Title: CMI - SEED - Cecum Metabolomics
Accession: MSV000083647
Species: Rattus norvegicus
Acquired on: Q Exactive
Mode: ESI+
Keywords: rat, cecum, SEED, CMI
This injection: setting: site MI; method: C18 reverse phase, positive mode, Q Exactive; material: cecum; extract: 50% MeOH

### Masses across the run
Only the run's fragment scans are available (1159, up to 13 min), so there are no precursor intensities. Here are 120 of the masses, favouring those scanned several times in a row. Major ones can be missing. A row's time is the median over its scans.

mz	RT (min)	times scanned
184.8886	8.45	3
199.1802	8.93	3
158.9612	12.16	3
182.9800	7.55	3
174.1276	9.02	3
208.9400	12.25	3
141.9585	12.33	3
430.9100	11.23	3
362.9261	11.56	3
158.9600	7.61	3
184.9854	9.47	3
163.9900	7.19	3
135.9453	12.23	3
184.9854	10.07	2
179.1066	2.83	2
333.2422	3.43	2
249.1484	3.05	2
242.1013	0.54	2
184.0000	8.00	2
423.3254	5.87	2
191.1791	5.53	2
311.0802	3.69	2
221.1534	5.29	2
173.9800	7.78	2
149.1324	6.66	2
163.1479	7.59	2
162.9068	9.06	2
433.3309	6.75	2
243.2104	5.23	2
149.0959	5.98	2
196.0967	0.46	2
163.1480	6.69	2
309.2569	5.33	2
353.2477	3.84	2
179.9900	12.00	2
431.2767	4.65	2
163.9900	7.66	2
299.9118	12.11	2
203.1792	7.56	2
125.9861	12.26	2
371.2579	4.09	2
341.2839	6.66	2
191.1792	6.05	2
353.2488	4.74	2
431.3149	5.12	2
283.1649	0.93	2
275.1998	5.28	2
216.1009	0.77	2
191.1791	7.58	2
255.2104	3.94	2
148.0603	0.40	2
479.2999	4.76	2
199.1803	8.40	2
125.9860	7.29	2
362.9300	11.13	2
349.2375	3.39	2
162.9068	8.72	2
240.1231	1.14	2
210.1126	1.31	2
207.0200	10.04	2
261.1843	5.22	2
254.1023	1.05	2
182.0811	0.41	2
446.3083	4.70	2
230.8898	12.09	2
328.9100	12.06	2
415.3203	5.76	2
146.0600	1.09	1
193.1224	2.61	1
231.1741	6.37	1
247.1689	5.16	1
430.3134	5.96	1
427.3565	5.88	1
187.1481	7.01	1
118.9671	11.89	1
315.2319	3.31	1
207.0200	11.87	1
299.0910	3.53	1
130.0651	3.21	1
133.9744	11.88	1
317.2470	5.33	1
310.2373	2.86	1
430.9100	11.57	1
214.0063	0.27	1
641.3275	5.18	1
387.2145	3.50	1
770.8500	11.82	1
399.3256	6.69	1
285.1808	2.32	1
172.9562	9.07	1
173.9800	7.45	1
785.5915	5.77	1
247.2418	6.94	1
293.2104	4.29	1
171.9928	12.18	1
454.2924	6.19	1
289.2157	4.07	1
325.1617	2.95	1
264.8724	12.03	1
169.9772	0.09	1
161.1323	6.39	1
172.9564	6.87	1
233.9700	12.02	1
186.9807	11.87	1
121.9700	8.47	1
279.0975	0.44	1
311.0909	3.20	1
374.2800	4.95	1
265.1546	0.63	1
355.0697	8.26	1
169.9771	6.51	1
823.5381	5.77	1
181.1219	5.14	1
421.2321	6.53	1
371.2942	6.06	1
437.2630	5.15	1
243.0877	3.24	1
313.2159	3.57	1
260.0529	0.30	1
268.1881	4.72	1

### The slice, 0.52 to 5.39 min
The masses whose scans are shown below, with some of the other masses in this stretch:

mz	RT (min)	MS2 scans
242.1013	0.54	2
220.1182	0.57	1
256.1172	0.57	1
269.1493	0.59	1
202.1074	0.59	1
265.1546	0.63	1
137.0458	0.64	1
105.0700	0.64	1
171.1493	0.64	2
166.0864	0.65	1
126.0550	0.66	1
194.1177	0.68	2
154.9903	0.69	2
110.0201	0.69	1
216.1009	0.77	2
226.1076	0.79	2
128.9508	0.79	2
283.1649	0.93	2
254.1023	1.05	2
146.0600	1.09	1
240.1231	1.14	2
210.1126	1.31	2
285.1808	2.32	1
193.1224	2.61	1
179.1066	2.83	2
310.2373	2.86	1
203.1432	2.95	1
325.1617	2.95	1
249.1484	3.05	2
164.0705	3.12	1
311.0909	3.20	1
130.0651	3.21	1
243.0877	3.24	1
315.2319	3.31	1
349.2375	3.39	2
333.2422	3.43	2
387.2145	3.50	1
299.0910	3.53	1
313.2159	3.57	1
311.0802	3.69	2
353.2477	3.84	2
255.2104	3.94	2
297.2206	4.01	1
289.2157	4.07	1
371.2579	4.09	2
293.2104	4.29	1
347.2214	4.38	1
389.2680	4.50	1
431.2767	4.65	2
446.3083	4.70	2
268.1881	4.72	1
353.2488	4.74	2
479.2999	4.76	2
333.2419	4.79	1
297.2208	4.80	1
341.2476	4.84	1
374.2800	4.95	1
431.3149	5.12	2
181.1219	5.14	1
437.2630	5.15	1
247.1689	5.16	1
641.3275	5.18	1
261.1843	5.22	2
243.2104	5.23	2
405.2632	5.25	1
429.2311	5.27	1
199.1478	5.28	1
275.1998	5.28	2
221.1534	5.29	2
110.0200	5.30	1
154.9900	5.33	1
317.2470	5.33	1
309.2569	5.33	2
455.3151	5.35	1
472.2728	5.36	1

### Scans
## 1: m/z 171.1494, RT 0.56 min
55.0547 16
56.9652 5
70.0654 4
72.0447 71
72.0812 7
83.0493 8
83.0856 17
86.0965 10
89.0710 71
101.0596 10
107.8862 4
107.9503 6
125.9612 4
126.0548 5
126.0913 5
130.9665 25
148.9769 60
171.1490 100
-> [M+H]+ of C9H18N2O; best candidate, uncertain: 3-Cyclohexyl-1,1-dimethylurea, CN(C)C(=O)NC1CCCCC1. (p = 0.57).
Fragment ions: 171.1490: C9H19N2O+ precursor; 126.0913: C7H12NO+; 89.0710: C3H9N2O+; 86.0965: C5H12N+; 83.0856: C6H11+; 83.0493: C5H7O+; 72.0812: C4H10N+; 72.0447: C3H6NO+; 70.0654: C4H8N+; 55.0547: C4H7+
Ranked candidates for C9H18N2O [M+H]+: 0.57 3-Cyclohexyl-1,1-dimethylurea, CN(C)C(=O)NC1CCCCC1; 0.43 other

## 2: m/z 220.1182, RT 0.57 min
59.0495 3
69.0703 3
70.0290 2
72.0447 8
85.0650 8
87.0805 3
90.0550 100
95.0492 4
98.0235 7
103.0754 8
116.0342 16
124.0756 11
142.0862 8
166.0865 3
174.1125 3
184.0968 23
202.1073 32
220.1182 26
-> Putatively pantothenic acid (C9H17NO5, [M+H]+): CC(C)(CO)C(O)C(=O)NCCC(=O)O. Compound class: Organic oxygen compounds / Organooxygen compounds.
Fragment ions: 220.1182: C9H18NO5+ precursor; 202.1073: C9H16NO4+; 184.0968: C9H14NO3+; 174.1125: C8H16NO3+; 166.0865: C9H12NO2+; 142.0862: C7H12NO2+; 124.0756: C7H10NO+; 116.0342: C4H6NO3+; 103.0754: C5H11O2+; 98.0235: C4H4NO2+; 95.0492: C6H7O+; 90.0550: C3H8NO2+; 87.0805: C5H11O+; 85.0650: C5H9O+; 72.0447: C3H6NO+; 70.0290: C3H4NO+; 69.0703: C5H9+; 59.0495: C3H7O+

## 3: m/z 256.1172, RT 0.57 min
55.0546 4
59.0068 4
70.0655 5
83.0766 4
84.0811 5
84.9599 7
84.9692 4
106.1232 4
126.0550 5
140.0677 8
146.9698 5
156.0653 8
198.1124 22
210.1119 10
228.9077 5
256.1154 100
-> Ranked ion formulas (unconfirmed): C12H18NO5+ 0.65. The first would be C12H17NO5 as [M+H]+. If C12H18NO5+: peaks explained: 210.1119 C11H16NO3+, 198.1124 C10H16NO3+, 156.0653 C7H10NO3+, 126.0550 C6H8NO2+, 84.0811 C5H10N+, 70.0655 C4H8N+, 55.0546 C4H7+. Neutral losses: CH2O2 to 210.1119.

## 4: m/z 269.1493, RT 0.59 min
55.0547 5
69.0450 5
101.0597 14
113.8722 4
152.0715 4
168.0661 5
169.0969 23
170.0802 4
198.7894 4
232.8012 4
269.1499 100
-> Tentative composition C13H21N2O4+. This ion alone may not settle the call. (p = 0.86).
Fragment ions: 269.1499: C13H21N2O4+ precursor; 170.0802: C8H12NO3+; 169.0969: C8H13N2O2+; 168.0661: C8H10NO3+; 101.0597: C5H9O2+; 69.0450: C3H5N2+; 55.0547: C4H7+

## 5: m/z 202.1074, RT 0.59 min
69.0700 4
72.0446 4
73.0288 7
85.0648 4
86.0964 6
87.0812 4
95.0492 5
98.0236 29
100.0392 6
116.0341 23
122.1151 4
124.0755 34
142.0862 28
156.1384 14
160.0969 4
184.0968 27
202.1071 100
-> Elutes with scan 2, and together they fit one molecule, C9H17NO5, as [M+H]+ there and [M+H-H2O]+ here. So this ion is probably C9H16NO4+.
Fragment ions: 202.1071: C9H16NO4+ precursor; 184.0968: C9H14NO3+; 160.0969: C7H14NO3+; 142.0862: C7H12NO2+; 124.0755: C7H10NO+; 116.0341: C4H6NO3+; 100.0392: C4H6NO2+; 98.0236: C4H4NO2+; 95.0492: C6H7O+; 87.0812: C5H11O+; 86.0964: C5H12N+; 85.0648: C5H9O+; 73.0288: C3H5O2+; 72.0446: C3H6NO+; 69.0700: C5H9+

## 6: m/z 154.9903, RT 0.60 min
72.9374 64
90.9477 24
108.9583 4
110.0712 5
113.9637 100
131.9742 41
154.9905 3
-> Likely inorganic or metal-containing ion. (p = 0.80)

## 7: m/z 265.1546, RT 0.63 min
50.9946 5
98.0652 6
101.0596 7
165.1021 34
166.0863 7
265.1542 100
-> Tentative composition C14H21N2O3+. (p = 0.88).
Fragment ions: 265.1542: C14H21N2O3+ precursor; 166.0863: C9H12NO2+; 165.1021: C9H13N2O+; 101.0596: C5H9O2+

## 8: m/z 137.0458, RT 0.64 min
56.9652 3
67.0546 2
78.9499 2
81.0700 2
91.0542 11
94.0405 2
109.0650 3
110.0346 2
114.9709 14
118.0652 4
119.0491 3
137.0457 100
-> Composition C5H5N4O+; not identified further. This scan alone may not settle the call.

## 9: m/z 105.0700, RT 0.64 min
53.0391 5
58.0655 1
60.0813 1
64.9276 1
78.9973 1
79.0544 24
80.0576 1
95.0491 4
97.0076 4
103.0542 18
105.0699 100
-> Composition C8H9+; not identified further. (p = 1.00).
Fragment ions: 105.0699: C8H9+ precursor; 79.0544: C6H7+; 53.0391: C4H5+

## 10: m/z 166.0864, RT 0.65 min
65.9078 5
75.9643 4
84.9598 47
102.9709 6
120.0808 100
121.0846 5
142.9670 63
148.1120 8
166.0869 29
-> Likely Phenylalanine, NC(Cc1ccccc1)C(=O)O (C9H11NO2, [M+H]+).

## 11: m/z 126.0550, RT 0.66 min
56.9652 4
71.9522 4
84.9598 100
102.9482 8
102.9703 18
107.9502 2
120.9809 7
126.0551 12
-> Composition C6H8NO2+; not identified further. This scan alone may not settle the call. Much of the strong signal is not assigned to this ion.

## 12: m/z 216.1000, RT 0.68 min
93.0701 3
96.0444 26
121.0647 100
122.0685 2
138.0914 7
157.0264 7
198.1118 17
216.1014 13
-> C13H14NO2+; most likely C13H13NO2 as [M+H]+. No structure assigned. (p = 0.86).
Fragment ions: 216.1014: C13H14NO2+ precursor; 121.0647: C8H9O+; 96.0444: C5H6NO+

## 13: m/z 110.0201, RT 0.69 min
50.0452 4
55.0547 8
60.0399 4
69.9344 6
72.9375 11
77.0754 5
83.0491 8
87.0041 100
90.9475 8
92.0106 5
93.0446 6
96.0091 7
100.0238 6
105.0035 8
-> Likely inorganic or metal-containing ion. This scan alone may not settle the call. (p = 0.90)

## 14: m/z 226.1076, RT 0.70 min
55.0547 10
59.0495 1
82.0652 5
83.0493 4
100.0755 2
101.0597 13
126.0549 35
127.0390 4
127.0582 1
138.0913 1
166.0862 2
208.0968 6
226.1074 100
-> C11H16NO4+; most likely C11H15NO4 as [M+H]+. No structure assigned. (p = 0.95).
Fragment ions: 226.1074: C11H16NO4+ precursor; 208.0968: C11H14NO3+; 166.0862: C9H12NO2+; 127.0390: C6H7O3+; 126.0549: C6H8NO2+; 101.0597: C5H9O2+; 100.0755: C5H10NO+; 83.0493: C5H7O+; 82.0652: C5H8N+; 55.0547: C4H7+
Ranked candidates for C11H15NO4 [M+H]+: 0.17 5-(3-hydroxy-2-methyl-4-oxo-1-pyridinyl)pentanoic acid, Cc1c(O)c(=O)ccn1CCCCC(=O)O; 0.06 Cc1cc(O)cc(=O)n1CCCCC(=O)O (in silico); 0.77 other

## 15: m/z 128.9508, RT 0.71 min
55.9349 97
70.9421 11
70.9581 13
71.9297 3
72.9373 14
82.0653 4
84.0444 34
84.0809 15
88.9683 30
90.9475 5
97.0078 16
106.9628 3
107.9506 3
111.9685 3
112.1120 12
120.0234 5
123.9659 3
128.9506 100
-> Likely inorganic or metal-containing ion. (p = 0.80)

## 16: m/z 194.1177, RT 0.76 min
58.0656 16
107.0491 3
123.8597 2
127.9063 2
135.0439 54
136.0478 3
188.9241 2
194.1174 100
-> [M]+ of C11H16NO2; best candidate, uncertain: (4-carboxyphenyl)methyl-trimethylazanium, C[N+](C)(C)Cc1ccc(C(=O)O)cc1. (p = 0.58).
Fragment ions: 194.1174: C11H16NO2+ precursor; 135.0439: C8H7O2+; 107.0491: C7H7O+; 58.0656: C3H8N+
Ranked candidates for C11H16NO2 [M]+: 0.58 (4-carboxyphenyl)methyl-trimethylazanium, C[N+](C)(C)Cc1ccc(C(=O)O)cc1; 0.06 (3-carboxyphenyl)methyl-trimethylazanium, C[N+](C)(C)Cc1cccc(C(=O)O)c1; 0.36 other

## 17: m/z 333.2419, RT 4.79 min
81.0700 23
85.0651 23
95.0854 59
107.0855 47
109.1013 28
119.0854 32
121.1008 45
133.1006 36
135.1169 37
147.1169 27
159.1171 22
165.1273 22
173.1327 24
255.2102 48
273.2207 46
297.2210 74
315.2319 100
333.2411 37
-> C21H33O3+; most likely C21H32O3 as [M+H]+. No structure assigned. (p = 0.86).
Fragment ions: 333.2411: C21H33O3+ precursor; 315.2319: C21H31O2+; 297.2210: C21H29O+; 273.2207: C19H29O+; 255.2102: C19H27+; 173.1327: C13H17+; 165.1273: C11H17O+; 159.1171: C12H15+; 147.1169: C11H15+; 135.1169: C10H15+; 133.1006: C10H13+; 121.1008: C9H13+; 119.0854: C9H11+; 109.1013: C8H13+; 107.0855: C8H11+; 95.0854: C7H11+; 85.0651: C5H9O+; 81.0700: C6H9+
Ranked candidates for C21H32O3 [M+H]+: 0.24 Alfaxalone, CC(=O)C1CCC2C3CCC4CC(O)CCC4(C)C3C(=O)CC12C; 0.06 CC(=O)C1CCC2C3CCC4CCC(O)CC4(C)C3C(=O)CC12C; 0.05 CC(=O)C1CCC2C3CCC4CCCC(O)C4(C)C3C(=O)CC12C; 0.05 CC(=O)C1CCC2C3CCC4CC(O)C(=O)CC4(C)C3CCC12C; 0.03 CC(=O)C1CCC2(C)C(CCC3C4CCC(=O)OC4(C)CCC32)C1 (in silico); 0.57 other

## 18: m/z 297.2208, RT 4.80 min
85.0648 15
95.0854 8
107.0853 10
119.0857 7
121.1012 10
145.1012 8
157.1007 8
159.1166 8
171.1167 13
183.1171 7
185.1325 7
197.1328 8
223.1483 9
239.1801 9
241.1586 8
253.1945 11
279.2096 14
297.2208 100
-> Comes out with scan 17, and together they fit one molecule, C21H32O3, as [M+H]+ there and [M+H-2H2O]+ here. So this ion is probably C21H29O+.
Fragment ions: 297.2208: C21H29O+ precursor; 279.2096: C21H27+; 253.1945: C19H25+; 241.1586: C17H21O+; 239.1801: C18H23+; 223.1483: C17H19+; 197.1328: C15H17+; 185.1325: C14H17+; 183.1171: C14H15+; 171.1167: C13H15+; 159.1166: C12H15+; 157.1007: C12H13+; 145.1012: C11H13+; 121.1012: C9H13+; 119.0857: C9H11+; 107.0853: C8H11+; 95.0854: C7H11+; 85.0648: C5H9O+

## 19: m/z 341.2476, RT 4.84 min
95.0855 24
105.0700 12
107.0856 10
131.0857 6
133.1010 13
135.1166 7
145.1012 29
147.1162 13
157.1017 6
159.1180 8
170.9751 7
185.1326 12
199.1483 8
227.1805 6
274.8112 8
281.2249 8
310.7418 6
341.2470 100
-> Composition C23H33O2+; not identified further. (p = 0.98). Class: Steroids and steroid derivatives.
Fragment ions: 341.2470: C23H33O2+ precursor; 199.1483: C15H19+; 185.1326: C14H17+; 157.1017: C12H13+; 147.1162: C11H15+; 145.1012: C11H13+; 135.1166: C10H15+; 133.1010: C10H13+; 131.0857: C10H11+; 107.0856: C8H11+; 105.0700: C8H9+; 95.0855: C7H11+
Ranked candidates: 0.22 CC(=O)OC1CCC2(C)C(CCC3C2CCC24COC(C)(O)C2CCC34)C1 as [M+H-2H2O]+; 0.18 Pregnenolone acetate, CC(=O)OC1CCC2(C)C(=CCC3C2CCC2(C)C(C(C)=O)CCC32)C1 as [M+H-H2O]+; 0.14 C=CC1=CCC2C3CC=C4CC(OC(C)=O)CCC4(C)C3CCC12C as [M+H]+; 0.06 CC(=O)OC1CCC2(C)C(CCC3C2CCC2(C)C(OC(C)=O)CCC32)C1 as [M+H-2H2O]+; 0.40 other

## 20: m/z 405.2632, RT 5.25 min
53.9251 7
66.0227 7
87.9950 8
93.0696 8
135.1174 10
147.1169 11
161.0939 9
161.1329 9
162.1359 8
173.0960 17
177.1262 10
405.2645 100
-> C24H37O5+; most likely C24H36O5 as [M+H]+. No structure assigned. (p = 0.90). Class: Steroids and steroid derivatives. This scan alone may not settle the call.
Fragment ions: 405.2645: C24H37O5+ precursor; 173.0960: C12H13O+; 161.1329: C12H17+; 147.1169: C11H15+; 135.1174: C10H15+; 93.0696: C7H9+

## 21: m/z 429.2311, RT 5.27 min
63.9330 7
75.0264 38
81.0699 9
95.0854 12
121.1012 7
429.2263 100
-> Ranked ion formulas (unconfirmed): C22H37O6S+ 0.12. Small ions: 121.1012 C9H13+, 95.0854 C7H11+, 81.0699 C6H9+.

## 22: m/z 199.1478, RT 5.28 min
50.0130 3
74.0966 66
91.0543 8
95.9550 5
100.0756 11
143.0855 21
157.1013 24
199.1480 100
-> Composition C15H19+; not identified further. May be an in-source fragment.

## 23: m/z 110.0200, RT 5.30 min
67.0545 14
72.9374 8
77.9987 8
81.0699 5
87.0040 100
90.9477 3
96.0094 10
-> Unassigned.

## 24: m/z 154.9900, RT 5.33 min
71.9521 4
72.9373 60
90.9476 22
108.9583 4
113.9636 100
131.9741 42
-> Likely inorganic or metal-containing ion. (p = 0.80)

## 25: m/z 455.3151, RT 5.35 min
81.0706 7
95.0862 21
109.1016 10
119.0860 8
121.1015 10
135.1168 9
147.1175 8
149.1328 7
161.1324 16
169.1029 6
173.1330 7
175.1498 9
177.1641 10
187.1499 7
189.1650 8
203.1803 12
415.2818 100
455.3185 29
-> Composition C29H43O4+; not identified further. This scan alone may not settle the call.

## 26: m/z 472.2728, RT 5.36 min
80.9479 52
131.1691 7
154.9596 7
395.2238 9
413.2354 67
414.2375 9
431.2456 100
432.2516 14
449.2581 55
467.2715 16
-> Tentative composition C24H42NO6S+. This scan alone may not settle the call. (p = 0.70).
Fragment ions: 431.2456: C22H39O6S+; 413.2354: C22H37O5S+; 395.2238: C22H35O4S+

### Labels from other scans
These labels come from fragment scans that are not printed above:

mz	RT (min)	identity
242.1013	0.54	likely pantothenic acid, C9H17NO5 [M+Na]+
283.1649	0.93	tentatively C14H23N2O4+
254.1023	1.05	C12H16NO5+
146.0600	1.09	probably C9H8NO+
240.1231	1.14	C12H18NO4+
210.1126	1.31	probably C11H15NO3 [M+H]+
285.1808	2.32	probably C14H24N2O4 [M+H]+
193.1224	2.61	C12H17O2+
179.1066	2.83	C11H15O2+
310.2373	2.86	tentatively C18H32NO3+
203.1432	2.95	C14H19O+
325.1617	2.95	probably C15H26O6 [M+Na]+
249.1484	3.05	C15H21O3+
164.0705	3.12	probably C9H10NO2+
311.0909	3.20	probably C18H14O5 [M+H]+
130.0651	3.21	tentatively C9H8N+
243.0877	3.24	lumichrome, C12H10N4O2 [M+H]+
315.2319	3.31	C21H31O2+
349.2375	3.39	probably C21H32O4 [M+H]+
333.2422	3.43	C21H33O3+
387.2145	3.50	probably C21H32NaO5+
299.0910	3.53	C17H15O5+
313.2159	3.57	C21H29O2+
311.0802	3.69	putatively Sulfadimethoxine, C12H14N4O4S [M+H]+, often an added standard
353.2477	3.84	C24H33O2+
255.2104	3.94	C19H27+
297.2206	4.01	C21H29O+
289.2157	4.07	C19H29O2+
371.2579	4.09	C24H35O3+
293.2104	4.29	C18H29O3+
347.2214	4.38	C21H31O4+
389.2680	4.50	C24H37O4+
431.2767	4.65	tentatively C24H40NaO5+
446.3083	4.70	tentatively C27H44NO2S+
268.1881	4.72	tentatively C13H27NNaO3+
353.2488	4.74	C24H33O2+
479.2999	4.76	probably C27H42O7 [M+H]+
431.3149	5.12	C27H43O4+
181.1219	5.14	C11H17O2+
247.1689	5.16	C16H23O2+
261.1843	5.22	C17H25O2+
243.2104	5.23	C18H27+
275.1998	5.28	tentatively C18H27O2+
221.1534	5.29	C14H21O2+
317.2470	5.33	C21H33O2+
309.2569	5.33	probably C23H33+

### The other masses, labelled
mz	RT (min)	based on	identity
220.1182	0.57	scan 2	putatively pantothenic acid, C9H17NO5 [M+H]+
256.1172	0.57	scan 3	unlabelled
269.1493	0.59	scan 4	tentatively C13H21N2O4+
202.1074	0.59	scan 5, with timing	probably [M+H-H2O]+ of the molecule that gives 220.1182 (putatively pantothenic acid)
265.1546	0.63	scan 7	tentatively C14H21N2O3+
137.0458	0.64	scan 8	probably C5H5N4O+
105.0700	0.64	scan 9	C8H9+
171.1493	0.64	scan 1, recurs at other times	tentatively 3-Cyclohexyl-1,1-dimethylurea, C9H18N2O [M+H]+ (perhaps background, or a peak's tail)
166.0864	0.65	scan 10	likely Phenylalanine, C9H11NO2 [M+H]+
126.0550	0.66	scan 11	probably C6H8NO2+ (the spectrum may be mixed)
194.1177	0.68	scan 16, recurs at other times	tentatively (4-carboxyphenyl)methyl-trimethylazanium, C11H16NO2 [M]+, usually a lab contaminant (perhaps background, or a peak's tail)
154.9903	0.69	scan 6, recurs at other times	probably an inorganic or metal-containing ion (perhaps background, or a peak's tail)
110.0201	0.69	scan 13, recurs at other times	probably an inorganic or metal-containing ion (perhaps background, or a peak's tail)
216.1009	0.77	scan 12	probably C13H13NO2 [M+H]+
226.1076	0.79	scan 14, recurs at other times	probably C11H15NO4 [M+H]+ (perhaps background, or a peak's tail)
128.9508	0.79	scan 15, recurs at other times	probably an inorganic or metal-containing ion (perhaps background, or a peak's tail)
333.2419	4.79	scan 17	probably C21H32O3 [M+H]+
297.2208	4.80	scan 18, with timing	probably [M+H-2H2O]+ of the molecule that gives 333.2419 (C21H32O3)
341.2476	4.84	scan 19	C23H33O2+
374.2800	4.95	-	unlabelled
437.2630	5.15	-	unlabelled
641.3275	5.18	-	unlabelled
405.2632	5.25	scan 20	probably C24H36O5 [M+H]+
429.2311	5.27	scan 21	unlabelled
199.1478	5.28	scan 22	probably C15H19+
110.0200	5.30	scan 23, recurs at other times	unlabelled (perhaps background, or a peak's tail)
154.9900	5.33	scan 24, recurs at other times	probably an inorganic or metal-containing ion (perhaps background, or a peak's tail)
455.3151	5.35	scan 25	probably C29H43O4+
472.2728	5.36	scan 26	tentatively C24H42NO6S+

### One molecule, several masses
- At 0.57 min, 2 masses probably come from one molecule, putatively pantothenic acid (C9H17NO5): 220.1182 [M+H]+ and 202.1074 [M+H-H2O]+.
- At 4.79 min, 2 masses probably come from one molecule, C21H32O3: 333.2419 [M+H]+ and 297.2208 [M+H-2H2O]+.